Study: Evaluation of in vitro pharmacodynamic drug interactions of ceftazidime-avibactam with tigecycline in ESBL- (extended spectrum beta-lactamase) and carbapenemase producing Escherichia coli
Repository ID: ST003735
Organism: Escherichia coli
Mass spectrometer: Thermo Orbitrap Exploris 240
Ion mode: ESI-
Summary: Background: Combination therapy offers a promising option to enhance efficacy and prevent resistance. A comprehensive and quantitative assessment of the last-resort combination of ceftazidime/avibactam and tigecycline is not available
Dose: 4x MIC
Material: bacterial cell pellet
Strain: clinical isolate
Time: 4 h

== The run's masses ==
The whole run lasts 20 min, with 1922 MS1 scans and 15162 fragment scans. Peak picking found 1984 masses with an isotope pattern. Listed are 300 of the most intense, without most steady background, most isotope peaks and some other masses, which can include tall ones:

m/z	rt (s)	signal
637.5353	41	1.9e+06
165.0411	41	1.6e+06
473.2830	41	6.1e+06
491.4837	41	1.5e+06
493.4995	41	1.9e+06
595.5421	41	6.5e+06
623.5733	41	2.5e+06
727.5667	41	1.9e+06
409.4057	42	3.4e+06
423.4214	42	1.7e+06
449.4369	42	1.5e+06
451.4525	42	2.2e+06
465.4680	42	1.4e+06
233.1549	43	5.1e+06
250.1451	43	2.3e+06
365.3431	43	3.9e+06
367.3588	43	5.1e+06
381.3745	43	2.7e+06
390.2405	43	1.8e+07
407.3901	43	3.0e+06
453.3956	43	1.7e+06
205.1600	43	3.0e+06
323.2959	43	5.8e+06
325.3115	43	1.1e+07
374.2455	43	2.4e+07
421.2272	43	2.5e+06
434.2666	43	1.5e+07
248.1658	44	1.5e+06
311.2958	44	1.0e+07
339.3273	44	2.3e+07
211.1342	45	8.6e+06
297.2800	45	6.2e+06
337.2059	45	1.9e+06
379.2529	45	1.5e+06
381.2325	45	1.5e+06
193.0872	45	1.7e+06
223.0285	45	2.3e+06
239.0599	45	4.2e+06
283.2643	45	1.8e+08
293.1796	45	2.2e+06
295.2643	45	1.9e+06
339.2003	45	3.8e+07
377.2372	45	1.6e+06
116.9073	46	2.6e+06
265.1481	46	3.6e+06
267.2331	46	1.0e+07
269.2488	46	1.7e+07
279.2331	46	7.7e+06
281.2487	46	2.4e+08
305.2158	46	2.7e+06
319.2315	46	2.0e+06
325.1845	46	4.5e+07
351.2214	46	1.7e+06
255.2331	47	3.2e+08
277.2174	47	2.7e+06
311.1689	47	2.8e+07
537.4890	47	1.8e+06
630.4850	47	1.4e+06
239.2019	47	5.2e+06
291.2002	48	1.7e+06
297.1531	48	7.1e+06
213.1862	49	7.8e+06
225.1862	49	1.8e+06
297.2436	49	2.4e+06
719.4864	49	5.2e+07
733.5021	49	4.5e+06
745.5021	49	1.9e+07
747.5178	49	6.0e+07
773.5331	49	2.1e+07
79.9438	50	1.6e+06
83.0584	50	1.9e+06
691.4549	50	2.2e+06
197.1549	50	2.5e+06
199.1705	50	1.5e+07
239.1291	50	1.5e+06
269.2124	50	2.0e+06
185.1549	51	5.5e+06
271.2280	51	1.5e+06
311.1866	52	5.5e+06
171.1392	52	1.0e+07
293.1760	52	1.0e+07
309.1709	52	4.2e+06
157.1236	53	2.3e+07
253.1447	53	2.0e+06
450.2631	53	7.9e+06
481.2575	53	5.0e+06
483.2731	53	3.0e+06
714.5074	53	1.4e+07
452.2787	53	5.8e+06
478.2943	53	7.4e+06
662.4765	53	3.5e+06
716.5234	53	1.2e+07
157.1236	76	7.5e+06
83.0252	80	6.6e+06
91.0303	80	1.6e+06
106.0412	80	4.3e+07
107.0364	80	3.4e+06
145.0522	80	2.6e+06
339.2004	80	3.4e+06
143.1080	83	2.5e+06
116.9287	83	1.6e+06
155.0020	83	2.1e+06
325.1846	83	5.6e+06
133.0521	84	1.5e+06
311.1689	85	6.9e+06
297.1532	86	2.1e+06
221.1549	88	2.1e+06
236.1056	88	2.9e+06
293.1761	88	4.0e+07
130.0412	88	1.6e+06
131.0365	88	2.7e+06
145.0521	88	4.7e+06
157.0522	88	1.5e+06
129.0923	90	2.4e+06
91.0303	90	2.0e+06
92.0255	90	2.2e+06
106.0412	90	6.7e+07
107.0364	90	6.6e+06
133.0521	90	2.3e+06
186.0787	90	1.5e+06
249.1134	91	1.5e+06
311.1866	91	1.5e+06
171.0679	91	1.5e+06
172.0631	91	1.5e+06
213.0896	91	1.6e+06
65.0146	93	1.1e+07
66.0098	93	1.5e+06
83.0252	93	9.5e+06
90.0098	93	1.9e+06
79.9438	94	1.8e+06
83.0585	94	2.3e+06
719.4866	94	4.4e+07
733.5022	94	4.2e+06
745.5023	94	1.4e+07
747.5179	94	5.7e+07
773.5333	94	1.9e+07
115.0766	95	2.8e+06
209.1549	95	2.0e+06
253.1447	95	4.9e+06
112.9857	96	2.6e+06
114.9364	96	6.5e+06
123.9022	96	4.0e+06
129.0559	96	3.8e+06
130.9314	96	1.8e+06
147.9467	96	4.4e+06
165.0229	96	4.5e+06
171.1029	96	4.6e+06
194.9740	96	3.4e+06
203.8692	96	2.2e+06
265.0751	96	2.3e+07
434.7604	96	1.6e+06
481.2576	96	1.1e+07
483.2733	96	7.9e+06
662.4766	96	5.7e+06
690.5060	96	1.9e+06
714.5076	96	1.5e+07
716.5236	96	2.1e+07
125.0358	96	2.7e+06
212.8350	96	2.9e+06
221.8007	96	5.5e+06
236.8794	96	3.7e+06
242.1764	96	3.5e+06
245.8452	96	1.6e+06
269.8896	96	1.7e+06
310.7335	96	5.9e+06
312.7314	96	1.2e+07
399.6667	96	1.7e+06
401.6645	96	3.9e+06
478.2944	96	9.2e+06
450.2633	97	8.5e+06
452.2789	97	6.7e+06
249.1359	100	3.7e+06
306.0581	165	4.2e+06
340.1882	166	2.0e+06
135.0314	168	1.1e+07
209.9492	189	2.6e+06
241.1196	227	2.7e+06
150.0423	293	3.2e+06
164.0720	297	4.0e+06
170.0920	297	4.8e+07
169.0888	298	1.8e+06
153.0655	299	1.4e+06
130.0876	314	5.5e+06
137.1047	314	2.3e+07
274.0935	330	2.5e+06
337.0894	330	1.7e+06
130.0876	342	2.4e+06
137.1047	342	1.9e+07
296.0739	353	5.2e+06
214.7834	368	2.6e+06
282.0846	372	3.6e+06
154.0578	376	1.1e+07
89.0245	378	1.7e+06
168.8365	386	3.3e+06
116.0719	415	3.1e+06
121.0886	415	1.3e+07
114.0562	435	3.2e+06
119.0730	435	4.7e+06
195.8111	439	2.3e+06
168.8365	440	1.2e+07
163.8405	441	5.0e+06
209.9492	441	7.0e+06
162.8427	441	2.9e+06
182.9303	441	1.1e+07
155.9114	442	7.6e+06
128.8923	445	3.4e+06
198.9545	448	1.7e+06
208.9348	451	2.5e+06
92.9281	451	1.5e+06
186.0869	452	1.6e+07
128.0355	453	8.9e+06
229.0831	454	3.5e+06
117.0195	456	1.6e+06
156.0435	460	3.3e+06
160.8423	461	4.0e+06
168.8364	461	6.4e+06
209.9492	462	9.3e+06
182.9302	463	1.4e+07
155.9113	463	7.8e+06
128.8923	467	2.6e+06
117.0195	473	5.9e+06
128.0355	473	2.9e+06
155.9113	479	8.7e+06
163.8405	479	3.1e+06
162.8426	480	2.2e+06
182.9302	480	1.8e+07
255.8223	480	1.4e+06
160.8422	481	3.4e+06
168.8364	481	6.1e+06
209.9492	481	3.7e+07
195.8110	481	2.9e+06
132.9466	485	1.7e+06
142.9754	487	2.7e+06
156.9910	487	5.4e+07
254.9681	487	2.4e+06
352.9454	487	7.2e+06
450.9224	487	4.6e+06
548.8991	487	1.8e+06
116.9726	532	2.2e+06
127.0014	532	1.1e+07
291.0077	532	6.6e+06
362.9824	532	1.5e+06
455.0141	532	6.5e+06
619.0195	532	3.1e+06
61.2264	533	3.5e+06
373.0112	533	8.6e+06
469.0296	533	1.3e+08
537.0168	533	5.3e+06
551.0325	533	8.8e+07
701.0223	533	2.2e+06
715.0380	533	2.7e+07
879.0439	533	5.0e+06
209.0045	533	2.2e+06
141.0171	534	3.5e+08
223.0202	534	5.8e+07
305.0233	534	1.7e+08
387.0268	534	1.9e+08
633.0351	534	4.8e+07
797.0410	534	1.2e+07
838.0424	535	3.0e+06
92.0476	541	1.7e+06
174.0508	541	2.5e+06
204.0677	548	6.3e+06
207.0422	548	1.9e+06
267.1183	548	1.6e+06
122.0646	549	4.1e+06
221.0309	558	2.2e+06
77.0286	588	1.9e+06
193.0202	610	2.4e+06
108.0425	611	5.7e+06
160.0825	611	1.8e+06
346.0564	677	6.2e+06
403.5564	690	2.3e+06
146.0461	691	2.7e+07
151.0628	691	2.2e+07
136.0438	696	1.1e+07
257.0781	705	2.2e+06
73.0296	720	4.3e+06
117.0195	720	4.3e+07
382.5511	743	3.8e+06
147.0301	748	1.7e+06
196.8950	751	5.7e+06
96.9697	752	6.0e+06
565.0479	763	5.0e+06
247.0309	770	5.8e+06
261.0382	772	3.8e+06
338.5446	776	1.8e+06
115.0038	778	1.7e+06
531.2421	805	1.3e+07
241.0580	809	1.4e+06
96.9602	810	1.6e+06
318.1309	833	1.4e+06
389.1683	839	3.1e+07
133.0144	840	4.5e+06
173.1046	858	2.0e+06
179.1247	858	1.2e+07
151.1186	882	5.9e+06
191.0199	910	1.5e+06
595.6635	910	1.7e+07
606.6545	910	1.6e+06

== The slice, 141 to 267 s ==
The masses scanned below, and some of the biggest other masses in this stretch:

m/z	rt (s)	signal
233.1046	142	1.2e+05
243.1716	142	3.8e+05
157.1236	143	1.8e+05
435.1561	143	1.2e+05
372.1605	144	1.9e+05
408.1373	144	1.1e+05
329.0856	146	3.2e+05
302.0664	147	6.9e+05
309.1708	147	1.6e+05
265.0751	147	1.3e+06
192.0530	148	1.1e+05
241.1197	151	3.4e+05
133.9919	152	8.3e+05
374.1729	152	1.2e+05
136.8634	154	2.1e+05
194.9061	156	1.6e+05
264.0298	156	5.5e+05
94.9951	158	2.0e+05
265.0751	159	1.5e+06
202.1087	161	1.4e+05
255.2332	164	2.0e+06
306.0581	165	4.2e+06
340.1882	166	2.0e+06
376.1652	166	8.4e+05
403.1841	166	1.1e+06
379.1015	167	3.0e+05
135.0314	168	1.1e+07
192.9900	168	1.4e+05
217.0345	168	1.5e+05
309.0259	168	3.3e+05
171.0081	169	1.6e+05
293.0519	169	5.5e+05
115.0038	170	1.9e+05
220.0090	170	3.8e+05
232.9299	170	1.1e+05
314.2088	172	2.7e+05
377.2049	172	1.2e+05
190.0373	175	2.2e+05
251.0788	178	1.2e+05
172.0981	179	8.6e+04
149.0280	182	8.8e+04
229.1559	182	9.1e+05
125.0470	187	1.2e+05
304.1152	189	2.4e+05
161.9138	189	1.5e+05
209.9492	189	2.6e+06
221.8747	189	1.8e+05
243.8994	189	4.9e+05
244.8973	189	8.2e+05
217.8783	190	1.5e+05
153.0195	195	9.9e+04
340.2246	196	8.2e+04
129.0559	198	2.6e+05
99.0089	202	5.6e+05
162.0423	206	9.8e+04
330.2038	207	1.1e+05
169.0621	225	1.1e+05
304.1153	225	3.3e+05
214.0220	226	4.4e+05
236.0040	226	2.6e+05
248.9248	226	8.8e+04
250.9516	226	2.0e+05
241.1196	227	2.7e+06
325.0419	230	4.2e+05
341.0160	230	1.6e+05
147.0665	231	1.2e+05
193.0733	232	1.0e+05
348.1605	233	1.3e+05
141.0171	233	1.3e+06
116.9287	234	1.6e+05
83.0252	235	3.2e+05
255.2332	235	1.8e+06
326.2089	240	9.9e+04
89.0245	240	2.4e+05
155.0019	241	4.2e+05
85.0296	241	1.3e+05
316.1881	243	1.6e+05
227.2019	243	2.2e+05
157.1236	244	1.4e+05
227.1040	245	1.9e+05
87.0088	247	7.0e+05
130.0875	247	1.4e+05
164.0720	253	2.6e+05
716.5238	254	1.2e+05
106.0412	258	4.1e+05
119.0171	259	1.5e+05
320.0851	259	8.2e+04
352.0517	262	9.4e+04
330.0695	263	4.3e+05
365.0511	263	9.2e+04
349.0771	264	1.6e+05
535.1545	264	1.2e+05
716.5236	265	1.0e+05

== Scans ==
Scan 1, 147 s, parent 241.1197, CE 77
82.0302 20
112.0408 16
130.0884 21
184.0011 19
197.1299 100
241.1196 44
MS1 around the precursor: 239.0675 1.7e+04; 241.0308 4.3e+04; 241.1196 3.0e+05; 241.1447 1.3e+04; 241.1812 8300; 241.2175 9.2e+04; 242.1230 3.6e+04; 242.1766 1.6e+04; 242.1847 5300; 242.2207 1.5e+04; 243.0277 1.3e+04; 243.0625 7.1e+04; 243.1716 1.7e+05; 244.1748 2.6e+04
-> Tentatively Pyroglutamylleucine, CC(C)CC(NC(=O)C1CCC(=O)N1)C(=O)O or a related isomer (C11H18N2O4, [M-H]-). Likely class: Carboxylic acids and derivatives.
Fragment ions:
  82.0302: C4H4NO-
  112.0408: C5H6NO2-
  130.0884: C6H12NO2-
  197.1299: C10H17N2O2-
  241.1196: C11H17N2O4- precursor

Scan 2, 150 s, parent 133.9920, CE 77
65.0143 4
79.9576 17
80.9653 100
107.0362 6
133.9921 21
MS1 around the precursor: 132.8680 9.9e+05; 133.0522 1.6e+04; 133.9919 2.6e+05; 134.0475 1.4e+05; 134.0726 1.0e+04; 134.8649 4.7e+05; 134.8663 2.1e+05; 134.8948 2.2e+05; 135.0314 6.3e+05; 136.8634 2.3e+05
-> Likely 2-cyanoethanesulfonic acid, N#CCCS(=O)(=O)O (C3H5NO3S, [M-H]-). Likely class: Organic sulfonic acids and derivatives.
Fragment ions:
  80.9653: HO3S-
  133.9921: C3H4NO3S- precursor
Chance of each structure for C3H5NO3S [M-H]-:
  2-cyanoethanesulfonic acid, N#CCCS(=O)(=O)O, p=0.78
  something else, p=0.22

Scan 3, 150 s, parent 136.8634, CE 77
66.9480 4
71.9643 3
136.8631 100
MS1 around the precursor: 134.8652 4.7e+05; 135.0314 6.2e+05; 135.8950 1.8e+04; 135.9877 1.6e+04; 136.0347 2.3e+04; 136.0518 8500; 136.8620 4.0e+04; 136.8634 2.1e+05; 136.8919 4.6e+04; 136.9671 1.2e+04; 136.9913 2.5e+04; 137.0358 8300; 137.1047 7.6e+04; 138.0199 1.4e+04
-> Reads as inorganic or metal-containing ion. This scan alone may not settle the call. The spectrum may be mixed.

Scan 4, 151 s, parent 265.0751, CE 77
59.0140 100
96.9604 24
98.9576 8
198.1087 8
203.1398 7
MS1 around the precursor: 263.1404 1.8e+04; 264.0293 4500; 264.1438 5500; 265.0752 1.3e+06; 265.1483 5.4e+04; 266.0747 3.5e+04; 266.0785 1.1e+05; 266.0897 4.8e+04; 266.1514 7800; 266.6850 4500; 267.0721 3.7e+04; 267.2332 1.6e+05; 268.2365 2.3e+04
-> Best ion formula, uncertain: C10H17O6S-.
Fragment ions:
  59.0140: C2H3O2-
  96.9604: HO4S-

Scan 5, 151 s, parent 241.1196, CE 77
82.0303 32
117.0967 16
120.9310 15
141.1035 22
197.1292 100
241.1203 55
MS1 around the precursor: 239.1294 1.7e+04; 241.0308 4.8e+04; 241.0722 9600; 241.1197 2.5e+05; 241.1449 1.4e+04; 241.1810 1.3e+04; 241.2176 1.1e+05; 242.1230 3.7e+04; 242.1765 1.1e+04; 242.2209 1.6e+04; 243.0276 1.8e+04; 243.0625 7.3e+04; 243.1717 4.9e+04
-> Ion C11H17N2O4-, likely [M-H]- of C11H18N2O4; structure open.
Fragment ions:
  82.0303: C4H4NO-
  141.1035: C7H13N2O-
  197.1292: C10H17N2O2-
  241.1203: C11H17N2O4- precursor
Chance of each structure for C11H18N2O4 [M-H]-:
  Pyroglutamylleucine, CC(C)CC(NC(=O)C1CCC(=O)N1)C(=O)O, p=0.48
  PyroglutamylIsoleucine, CCC(C)C(NC(=O)C1CCC(=O)N1)C(=O)O, p=0.18
  something else, p=0.34

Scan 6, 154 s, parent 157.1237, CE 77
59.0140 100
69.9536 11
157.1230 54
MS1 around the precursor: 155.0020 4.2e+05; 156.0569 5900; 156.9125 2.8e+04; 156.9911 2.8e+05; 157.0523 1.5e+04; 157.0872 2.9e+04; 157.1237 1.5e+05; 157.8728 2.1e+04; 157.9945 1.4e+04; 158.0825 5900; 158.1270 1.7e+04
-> Ion C9H17O2-, likely [M-H]- of C9H18O2; structure open. This scan alone may not settle the call. The spectrum may be mixed.
Fragment ions:
  59.0140: C2H3O2-
  157.1230: C9H17O2- precursor
Chance of each structure for C9H18O2 [M-H]-:
  Heptyl acetate, CCCCCCCOC(C)=O, p=0.26
  something else, p=0.74

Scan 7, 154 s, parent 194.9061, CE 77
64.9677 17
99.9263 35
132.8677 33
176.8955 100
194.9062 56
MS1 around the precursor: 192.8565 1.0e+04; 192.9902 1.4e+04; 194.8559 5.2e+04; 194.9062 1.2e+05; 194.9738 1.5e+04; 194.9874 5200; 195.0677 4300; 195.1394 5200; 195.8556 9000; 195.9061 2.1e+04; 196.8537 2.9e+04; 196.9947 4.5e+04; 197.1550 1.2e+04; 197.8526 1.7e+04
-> Reads as inorganic or metal-containing ion. This scan alone may not settle the call.

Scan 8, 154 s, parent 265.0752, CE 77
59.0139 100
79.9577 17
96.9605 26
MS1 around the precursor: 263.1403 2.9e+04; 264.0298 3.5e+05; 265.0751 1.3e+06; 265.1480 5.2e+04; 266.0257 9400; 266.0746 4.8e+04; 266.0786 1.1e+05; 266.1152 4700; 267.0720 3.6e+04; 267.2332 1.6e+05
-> The ion is C10H17O6S-. This scan alone may not settle the call.
Fragment ions:
  59.0139: C2H3O2-
  96.9605: HO4S-

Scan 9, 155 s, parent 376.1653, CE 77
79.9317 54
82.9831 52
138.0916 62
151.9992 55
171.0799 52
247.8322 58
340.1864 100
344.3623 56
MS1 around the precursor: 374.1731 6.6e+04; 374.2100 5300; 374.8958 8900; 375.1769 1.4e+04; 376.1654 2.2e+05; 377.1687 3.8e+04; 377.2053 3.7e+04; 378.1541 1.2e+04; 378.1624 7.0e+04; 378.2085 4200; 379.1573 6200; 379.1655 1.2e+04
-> The ion is C16H27ClN3O5-. Another ion of the same compound would help confirm this.

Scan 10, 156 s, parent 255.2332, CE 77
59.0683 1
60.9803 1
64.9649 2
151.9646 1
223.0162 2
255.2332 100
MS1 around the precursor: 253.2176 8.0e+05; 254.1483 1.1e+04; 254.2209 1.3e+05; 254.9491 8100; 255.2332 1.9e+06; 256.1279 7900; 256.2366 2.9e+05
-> The ion is C16H31O2-. Possibly formed in the source.

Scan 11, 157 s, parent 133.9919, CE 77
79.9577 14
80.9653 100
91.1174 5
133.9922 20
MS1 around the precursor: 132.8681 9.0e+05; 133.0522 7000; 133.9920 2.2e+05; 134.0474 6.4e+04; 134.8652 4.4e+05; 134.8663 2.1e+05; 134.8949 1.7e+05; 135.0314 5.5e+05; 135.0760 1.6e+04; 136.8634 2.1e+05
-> Ion C3H4NO3S-, likely [M-H]- of C3H5NO3S; structure open.
Fragment ions:
  80.9653: HO3S-
  133.9922: C3H4NO3S- precursor
Chance of each structure for C3H5NO3S [M-H]-:
  2-cyanoethanesulfonic acid, N#CCCS(=O)(=O)O, p=0.48
  something else, p=0.52

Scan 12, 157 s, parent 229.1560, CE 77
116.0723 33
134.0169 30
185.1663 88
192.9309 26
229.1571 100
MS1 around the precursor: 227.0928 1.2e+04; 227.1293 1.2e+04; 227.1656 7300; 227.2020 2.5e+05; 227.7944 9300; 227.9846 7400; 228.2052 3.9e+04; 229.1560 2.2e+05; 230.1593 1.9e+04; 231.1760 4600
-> Ion C11H21N2O3-, likely [M-H]- of C11H22N2O3; structure open. Likely class: Carboxylic acids and derivatives.
Fragment ions:
  116.0723: C5H10NO2-
  185.1663: C10H21N2O-
  229.1571: C11H21N2O3- precursor

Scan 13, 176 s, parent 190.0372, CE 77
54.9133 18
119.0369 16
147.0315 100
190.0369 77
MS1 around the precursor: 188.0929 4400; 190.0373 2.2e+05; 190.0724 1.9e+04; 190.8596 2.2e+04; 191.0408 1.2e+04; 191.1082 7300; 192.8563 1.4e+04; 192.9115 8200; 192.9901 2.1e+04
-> Ion C7H4N5O2-, likely [M-H]- of C7H5N5O2; structure open.
Fragment ions:
  119.0369: C5H3N4-
  190.0369: C7H4N5O2- precursor
Chance of each structure for C7H5N5O2 [M-H]-:
  2-amino-4-oxo-1H-pteridine-6-carbaldehyde, Nc1nc(=O)c2nc(C=O)cnc2[nH]1, p=0.48
  3,4-dihydro-1H-imidazo[1,2-a]purine-2,9-dione, O=c1[nH]c2[nH]c3nccn3c(=O)c2[nH]1, p=0.07
  7-amino-8H-pyrazino[2,3-e][1,3]diazepine-5,9-dione, Nc1nc(=O)c2nccnc2c(=O)[nH]1, p=0.04
  something else, p=0.41

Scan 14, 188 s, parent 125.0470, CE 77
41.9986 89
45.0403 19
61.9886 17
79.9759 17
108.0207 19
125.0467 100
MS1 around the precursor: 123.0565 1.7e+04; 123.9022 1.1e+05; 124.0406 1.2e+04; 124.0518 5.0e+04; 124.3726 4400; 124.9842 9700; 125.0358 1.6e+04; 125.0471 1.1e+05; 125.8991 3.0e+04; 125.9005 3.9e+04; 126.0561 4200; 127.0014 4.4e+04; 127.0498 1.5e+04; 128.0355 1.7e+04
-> The ion is C4H5N4O-.
Fragment ions:
  41.9986: CNO-
  108.0207: C4H2N3O-
  125.0467: C4H5N4O- precursor

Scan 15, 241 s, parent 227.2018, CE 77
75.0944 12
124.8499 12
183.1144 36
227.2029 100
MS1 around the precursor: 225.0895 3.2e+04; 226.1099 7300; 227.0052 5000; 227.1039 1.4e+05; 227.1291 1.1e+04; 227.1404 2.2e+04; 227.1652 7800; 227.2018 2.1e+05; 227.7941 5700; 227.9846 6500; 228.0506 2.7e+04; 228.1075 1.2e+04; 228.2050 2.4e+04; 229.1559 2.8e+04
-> The ion is C14H27O2-.

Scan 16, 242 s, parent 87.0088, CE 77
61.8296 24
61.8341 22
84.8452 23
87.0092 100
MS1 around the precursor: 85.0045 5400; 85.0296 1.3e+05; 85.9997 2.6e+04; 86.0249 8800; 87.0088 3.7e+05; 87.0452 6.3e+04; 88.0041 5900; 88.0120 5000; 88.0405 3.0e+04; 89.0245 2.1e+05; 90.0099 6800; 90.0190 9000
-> The ion is C3H3O3-. This scan alone may not settle the call.

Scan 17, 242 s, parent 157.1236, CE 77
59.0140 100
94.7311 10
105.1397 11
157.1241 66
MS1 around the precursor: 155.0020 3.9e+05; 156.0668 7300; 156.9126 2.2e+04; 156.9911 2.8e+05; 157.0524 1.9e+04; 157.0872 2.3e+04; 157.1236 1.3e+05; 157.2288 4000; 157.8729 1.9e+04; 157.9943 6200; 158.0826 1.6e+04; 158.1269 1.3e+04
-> The ion is C9H17O2-. This scan alone may not settle the call. The spectrum may be mixed.
Fragment ions:
  59.0140: C2H3O2-
  157.1241: C9H17O2- precursor

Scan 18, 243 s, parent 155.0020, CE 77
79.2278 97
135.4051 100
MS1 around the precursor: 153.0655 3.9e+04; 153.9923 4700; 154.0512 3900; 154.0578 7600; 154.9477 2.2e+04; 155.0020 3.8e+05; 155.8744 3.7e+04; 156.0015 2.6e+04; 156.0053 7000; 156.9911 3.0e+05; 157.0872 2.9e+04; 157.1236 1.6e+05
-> Best ion formula, uncertain: C3H7O5S-. This scan alone may not settle the call. Some main peaks are unassigned, so the spectrum may be mixed.

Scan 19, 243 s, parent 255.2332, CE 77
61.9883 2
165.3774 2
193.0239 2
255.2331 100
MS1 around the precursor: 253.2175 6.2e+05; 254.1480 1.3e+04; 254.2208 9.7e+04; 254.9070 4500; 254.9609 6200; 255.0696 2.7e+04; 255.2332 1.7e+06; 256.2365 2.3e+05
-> The ion is C16H31O2-. This scan alone may not settle the call.

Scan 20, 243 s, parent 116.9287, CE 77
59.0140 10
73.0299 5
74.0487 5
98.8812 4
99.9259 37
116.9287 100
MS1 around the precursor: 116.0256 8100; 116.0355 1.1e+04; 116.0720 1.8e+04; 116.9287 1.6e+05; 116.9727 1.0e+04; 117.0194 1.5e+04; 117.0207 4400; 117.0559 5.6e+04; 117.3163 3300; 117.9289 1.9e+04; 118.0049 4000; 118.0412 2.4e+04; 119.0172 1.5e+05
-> No annotation.

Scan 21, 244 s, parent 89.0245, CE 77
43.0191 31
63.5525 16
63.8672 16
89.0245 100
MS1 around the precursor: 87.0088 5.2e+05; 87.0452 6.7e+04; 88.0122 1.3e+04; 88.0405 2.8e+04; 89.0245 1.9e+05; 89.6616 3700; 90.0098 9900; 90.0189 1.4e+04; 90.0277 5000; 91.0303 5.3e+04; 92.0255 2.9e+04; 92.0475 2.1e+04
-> The ion is C3H5O3-. This scan alone may not settle the call.

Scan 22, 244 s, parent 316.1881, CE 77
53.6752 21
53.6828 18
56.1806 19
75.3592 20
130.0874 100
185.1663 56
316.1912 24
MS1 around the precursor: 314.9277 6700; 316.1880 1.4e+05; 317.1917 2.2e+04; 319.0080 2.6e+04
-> Ion C14H26N3O5-, likely [M-H]- of C14H27N3O5; structure open. Likely class: Carboxylic acids and derivatives.
Fragment ions:
  130.0874: C6H12NO2-
  185.1663: C10H21N2O-
  316.1912: C14H26N3O5- precursor
Chance of each structure for C14H27N3O5 [M-H]-:
  Ser-Val-Leu, CC(C)CC(NC(=O)C(NC(=O)C(N)CO)C(C)C)C(=O)O, p=0.13
  Ser-Val-Ile, CCC(C)C(NC(=O)C(NC(=O)C(N)CO)C(C)C)C(=O)O, p=0.08
  something else, p=0.79

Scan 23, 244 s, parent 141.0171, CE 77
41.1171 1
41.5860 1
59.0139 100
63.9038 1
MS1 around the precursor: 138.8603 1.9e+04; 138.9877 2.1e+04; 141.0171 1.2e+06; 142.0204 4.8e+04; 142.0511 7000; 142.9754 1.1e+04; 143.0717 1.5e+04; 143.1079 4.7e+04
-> Best ion formula, uncertain: C4H6NaO4-. Another ion of the same compound would help confirm this.
Fragment ions:
  59.0139: C2H3O2-

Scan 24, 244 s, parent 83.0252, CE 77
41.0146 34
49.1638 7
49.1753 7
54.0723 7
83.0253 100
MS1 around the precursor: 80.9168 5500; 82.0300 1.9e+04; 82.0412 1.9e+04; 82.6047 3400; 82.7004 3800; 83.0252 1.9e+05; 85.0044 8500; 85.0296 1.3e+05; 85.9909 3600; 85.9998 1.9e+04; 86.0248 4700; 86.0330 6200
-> Ion C3H3N2O-, likely [M-H]- of C3H4N2O; structure open. This scan alone may not settle the call.
Chance of each structure for C3H4N2O [M-H]-:
  N-cyanoacetamide, CC(=O)NC#N, p=0.38
  something else, p=0.62

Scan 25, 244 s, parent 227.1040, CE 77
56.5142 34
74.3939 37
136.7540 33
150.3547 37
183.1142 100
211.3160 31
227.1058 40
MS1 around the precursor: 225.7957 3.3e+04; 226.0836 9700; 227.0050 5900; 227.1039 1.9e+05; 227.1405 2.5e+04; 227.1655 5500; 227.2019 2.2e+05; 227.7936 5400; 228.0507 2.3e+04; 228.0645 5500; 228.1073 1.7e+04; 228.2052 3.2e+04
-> The ion is C10H15N2O4-. This scan alone may not settle the call. The spectrum may be mixed.

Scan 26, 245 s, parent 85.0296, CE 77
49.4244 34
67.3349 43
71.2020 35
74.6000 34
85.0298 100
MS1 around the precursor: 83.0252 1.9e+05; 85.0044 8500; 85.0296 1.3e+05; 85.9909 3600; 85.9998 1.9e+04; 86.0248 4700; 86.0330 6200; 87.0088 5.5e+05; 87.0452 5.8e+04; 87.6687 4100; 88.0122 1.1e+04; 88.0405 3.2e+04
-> The ion is C4H5O2-. This scan alone may not settle the call. Some main peaks are unassigned, so the spectrum may be mixed.

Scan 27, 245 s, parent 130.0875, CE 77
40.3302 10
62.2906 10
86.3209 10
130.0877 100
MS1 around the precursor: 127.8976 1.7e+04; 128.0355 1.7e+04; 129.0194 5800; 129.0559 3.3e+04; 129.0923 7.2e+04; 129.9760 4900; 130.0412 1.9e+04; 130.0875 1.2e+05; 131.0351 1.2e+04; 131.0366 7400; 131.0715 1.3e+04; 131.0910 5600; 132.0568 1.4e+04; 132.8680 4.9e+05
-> The ion is C6H12NO2-. This scan alone may not settle the call.

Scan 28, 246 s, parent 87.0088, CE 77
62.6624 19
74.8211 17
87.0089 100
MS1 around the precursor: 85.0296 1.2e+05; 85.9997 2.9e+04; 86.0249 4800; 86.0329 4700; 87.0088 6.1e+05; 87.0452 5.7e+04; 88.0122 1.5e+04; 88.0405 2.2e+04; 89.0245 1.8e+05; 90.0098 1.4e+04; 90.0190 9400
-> The ion is C3H3O3-. This scan alone may not settle the call.

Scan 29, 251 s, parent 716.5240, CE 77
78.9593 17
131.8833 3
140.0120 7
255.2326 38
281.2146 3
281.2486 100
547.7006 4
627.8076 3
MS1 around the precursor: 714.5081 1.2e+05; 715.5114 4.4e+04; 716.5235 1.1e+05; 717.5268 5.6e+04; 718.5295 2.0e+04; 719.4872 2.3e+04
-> Lipid: PE 16:0_18:1 (C39H76NO8P, [M-H]-).
Fragment ions:
  78.9593: O3P-
  140.0120: C2H7NO4P-
  255.2326: C16H31O2-
  281.2486: C18H33O2-

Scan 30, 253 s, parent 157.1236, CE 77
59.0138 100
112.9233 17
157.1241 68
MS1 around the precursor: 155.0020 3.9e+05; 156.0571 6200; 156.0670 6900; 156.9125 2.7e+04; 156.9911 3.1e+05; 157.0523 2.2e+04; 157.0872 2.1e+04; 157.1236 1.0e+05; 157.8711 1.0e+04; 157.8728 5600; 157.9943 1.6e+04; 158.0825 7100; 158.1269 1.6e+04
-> Ion C9H17O2-, likely [M-H]- of C9H18O2; structure open.
Fragment ions:
  59.0138: C2H3O2-
  157.1241: C9H17O2- precursor
Chance of each structure for C9H18O2 [M-H]-:
  3-ethyl-3,4-dimethylpentanoic acid, CCC(C)(CC(=O)O)C(C)C, p=0.04
  3,5,5-trimethyl-hexanoic acid, CC(CC(=O)O)CC(C)(C)C, p=0.04
  Heptyl acetate, CCCCCCCOC(C)=O, p=0.04
  something else, p=0.88

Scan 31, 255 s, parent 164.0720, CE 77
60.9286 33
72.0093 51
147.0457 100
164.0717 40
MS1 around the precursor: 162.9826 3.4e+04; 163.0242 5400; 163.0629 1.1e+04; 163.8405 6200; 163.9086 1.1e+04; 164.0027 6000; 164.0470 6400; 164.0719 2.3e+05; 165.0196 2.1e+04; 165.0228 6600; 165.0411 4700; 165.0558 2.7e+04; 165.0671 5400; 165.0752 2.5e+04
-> C9H11NO2, seen as [M-H]-; assigned to Phenylalanine, NC(Cc1ccccc1)C(=O)O.
Fragment ions:
  72.0093: C2H2NO2-
  147.0457: C9H7O2-
  164.0717: C9H10NO2- precursor
Chance of each structure for C9H11NO2 [M-H]-:
  Phenylalanine, NC(Cc1ccccc1)C(=O)O, p=0.93
  something else, p=0.07

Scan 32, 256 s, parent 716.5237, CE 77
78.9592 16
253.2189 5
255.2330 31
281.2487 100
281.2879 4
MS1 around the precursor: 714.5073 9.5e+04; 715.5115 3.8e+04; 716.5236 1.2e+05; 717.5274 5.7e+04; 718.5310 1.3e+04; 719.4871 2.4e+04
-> Ion C39H75NO8P-, likely [M-H]- of C39H76NO8P; structure open. Likely class: Glycerophospholipids.
Fragment ions:
  78.9592: O3P-
  255.2330: C16H31O2-
  281.2487: C18H33O2-

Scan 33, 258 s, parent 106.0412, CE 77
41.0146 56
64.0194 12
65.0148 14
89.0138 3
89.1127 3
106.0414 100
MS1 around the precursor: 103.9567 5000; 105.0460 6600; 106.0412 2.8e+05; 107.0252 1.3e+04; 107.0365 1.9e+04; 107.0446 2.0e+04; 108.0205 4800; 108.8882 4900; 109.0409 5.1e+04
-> The ion is C5H4N3-.
Fragment ions:
  64.0194: C4H2N-
  65.0148: C3HN2-
  106.0414: C5H4N3- precursor

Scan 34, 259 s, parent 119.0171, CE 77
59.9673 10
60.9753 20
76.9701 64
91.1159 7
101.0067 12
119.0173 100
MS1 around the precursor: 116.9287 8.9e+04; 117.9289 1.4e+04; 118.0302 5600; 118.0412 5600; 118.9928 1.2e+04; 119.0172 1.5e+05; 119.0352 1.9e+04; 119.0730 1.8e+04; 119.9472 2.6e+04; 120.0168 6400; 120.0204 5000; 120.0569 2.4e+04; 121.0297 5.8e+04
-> Best ion formula, uncertain: C4H7O2S-. Likely class: Sulfonyls.
Fragment ions:
  60.9753: CHOS-
  76.9701: CHO2S-
  101.0067: C4H5OS-
  119.0173: C4H7O2S- precursor

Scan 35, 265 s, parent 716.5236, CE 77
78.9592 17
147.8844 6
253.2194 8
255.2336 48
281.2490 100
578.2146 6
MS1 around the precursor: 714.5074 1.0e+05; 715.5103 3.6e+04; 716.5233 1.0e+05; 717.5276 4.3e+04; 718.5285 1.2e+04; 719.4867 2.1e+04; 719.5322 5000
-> Ion C39H75NO8P-, likely [M-H]- of C39H76NO8P; structure open. Likely class: Glycerophospholipids.
Fragment ions:
  78.9592: O3P-
  255.2336: C16H31O2-
  281.2490: C18H33O2-

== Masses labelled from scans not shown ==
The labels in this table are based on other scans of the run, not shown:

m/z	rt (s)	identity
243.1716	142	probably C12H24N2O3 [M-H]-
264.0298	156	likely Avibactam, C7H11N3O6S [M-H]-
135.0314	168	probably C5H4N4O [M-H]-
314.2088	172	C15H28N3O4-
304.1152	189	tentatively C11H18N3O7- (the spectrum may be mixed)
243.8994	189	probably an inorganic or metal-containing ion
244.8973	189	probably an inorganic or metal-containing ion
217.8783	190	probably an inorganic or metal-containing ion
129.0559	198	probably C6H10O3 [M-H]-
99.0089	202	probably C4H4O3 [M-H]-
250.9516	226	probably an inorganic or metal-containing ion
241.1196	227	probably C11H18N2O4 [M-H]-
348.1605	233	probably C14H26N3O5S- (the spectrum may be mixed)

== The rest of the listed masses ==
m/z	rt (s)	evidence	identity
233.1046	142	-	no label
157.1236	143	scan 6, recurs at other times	probably C9H18O2 [M-H]- (the spectrum may be mixed) (perhaps background, or a peak's tail)
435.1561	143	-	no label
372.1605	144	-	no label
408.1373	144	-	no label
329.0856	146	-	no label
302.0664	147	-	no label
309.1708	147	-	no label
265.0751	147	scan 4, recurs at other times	tentatively C10H17O6S- (perhaps background, or a peak's tail)
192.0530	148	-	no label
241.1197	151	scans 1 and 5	tentatively Pyroglutamylleucine or an isomer, C11H18N2O4 [M-H]-
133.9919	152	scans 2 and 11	likely 2-cyanoethanesulfonic acid, C3H5NO3S [M-H]-
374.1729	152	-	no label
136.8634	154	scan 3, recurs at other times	probably an inorganic or metal-containing ion (perhaps background, or a peak's tail)
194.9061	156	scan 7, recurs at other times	probably an inorganic or metal-containing ion (perhaps background, or a peak's tail)
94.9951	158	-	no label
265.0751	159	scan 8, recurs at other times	probably C10H17O6S- (perhaps background, or a peak's tail)
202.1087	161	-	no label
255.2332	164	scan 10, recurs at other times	probably C16H31O2- (perhaps background, or a peak's tail)
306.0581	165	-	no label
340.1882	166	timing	probably [M-H]- of the molecule that gives 376.1652 (C16H27N3O5)
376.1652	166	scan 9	probably C16H27ClN3O5-, which with 340.1882 and 403.1841 fits [M+Cl]- of C16H27N3O5
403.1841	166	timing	probably [M+NO3]- of the molecule that gives 376.1652 (C16H27N3O5)
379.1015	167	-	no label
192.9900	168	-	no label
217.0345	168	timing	probably [M-H+CH3COONa]- of the molecule that gives 135.0314 (C5H4N4O)
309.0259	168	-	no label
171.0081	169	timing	probably [M+Cl]- of the molecule that gives 135.0314 (C5H4N4O)
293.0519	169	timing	probably [2M+Na-2H]- of the molecule that gives 135.0314 (C5H4N4O)
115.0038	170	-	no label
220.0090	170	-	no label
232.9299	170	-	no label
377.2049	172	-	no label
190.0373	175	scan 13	probably C7H5N5O2 [M-H]-
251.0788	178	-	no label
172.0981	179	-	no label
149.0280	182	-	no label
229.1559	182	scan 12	probably C11H22N2O3 [M-H]-
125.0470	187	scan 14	C4H5N4O-
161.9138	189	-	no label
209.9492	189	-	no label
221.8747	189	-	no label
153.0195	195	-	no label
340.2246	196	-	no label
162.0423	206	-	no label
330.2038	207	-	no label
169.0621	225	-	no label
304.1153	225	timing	probably [M+NO3]- of the molecule that gives 241.1196 (C11H18N2O4)
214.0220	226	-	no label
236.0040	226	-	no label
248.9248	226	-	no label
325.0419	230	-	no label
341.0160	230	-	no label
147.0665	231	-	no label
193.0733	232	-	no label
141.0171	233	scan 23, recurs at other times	tentatively C4H6NaO4- (perhaps background, or a peak's tail)
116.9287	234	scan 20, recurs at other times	no label (perhaps background, or a peak's tail)
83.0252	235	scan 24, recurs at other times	probably C3H4N2O [M-H]- (perhaps background, or a peak's tail)
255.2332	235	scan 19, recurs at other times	probably C16H31O2- (perhaps background, or a peak's tail)
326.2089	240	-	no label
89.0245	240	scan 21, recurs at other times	probably C3H5O3- (perhaps background, or a peak's tail)
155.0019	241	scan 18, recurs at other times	tentatively C3H7O5S- (the spectrum may be mixed) (perhaps background, or a peak's tail)
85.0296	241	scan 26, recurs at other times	probably C4H5O2- (the spectrum may be mixed) (perhaps background, or a peak's tail)
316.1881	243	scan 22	probably C14H27N3O5 [M-H]-
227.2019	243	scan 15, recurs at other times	probably C14H27O2- (perhaps background, or a peak's tail)
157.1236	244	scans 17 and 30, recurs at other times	probably C9H18O2 [M-H]- (perhaps background, or a peak's tail)
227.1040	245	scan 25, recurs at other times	probably C10H15N2O4- (the spectrum may be mixed) (perhaps background, or a peak's tail)
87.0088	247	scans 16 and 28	probably C3H3O3-
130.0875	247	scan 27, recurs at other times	probably C6H12NO2- (perhaps background, or a peak's tail)
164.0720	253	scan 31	Phenylalanine, C9H11NO2 [M-H]-
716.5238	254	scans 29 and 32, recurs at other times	PE 16:0_18:1, C39H76NO8P [M-H]- (perhaps background, or a peak's tail)
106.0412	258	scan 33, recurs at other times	C5H4N3- (perhaps background, or a peak's tail)
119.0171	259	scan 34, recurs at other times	tentatively C4H7O2S- (perhaps background, or a peak's tail)
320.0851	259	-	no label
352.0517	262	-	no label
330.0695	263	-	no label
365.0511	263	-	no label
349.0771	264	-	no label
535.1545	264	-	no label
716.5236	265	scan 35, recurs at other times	probably C39H76NO8P [M-H]- (perhaps background, or a peak's tail)

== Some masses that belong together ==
- At 166 s, 3 masses probably come from one molecule, C16H27N3O5: 376.1652 [M+Cl]-, 340.1882 [M-H]- and 403.1841 [M+NO3]-.
- At 168 s, 4 masses probably come from one molecule, C5H4N4O: 135.0314 [M-H]-, 171.0081 [M+Cl]-, 217.0345 [M-H+CH3COONa]- and 293.0519 [2M+Na-2H]-.
- At 227 s, 2 masses probably come from one molecule, C11H18N2O4: 241.1196 [M-H]- and 304.1153 [M+NO3]-.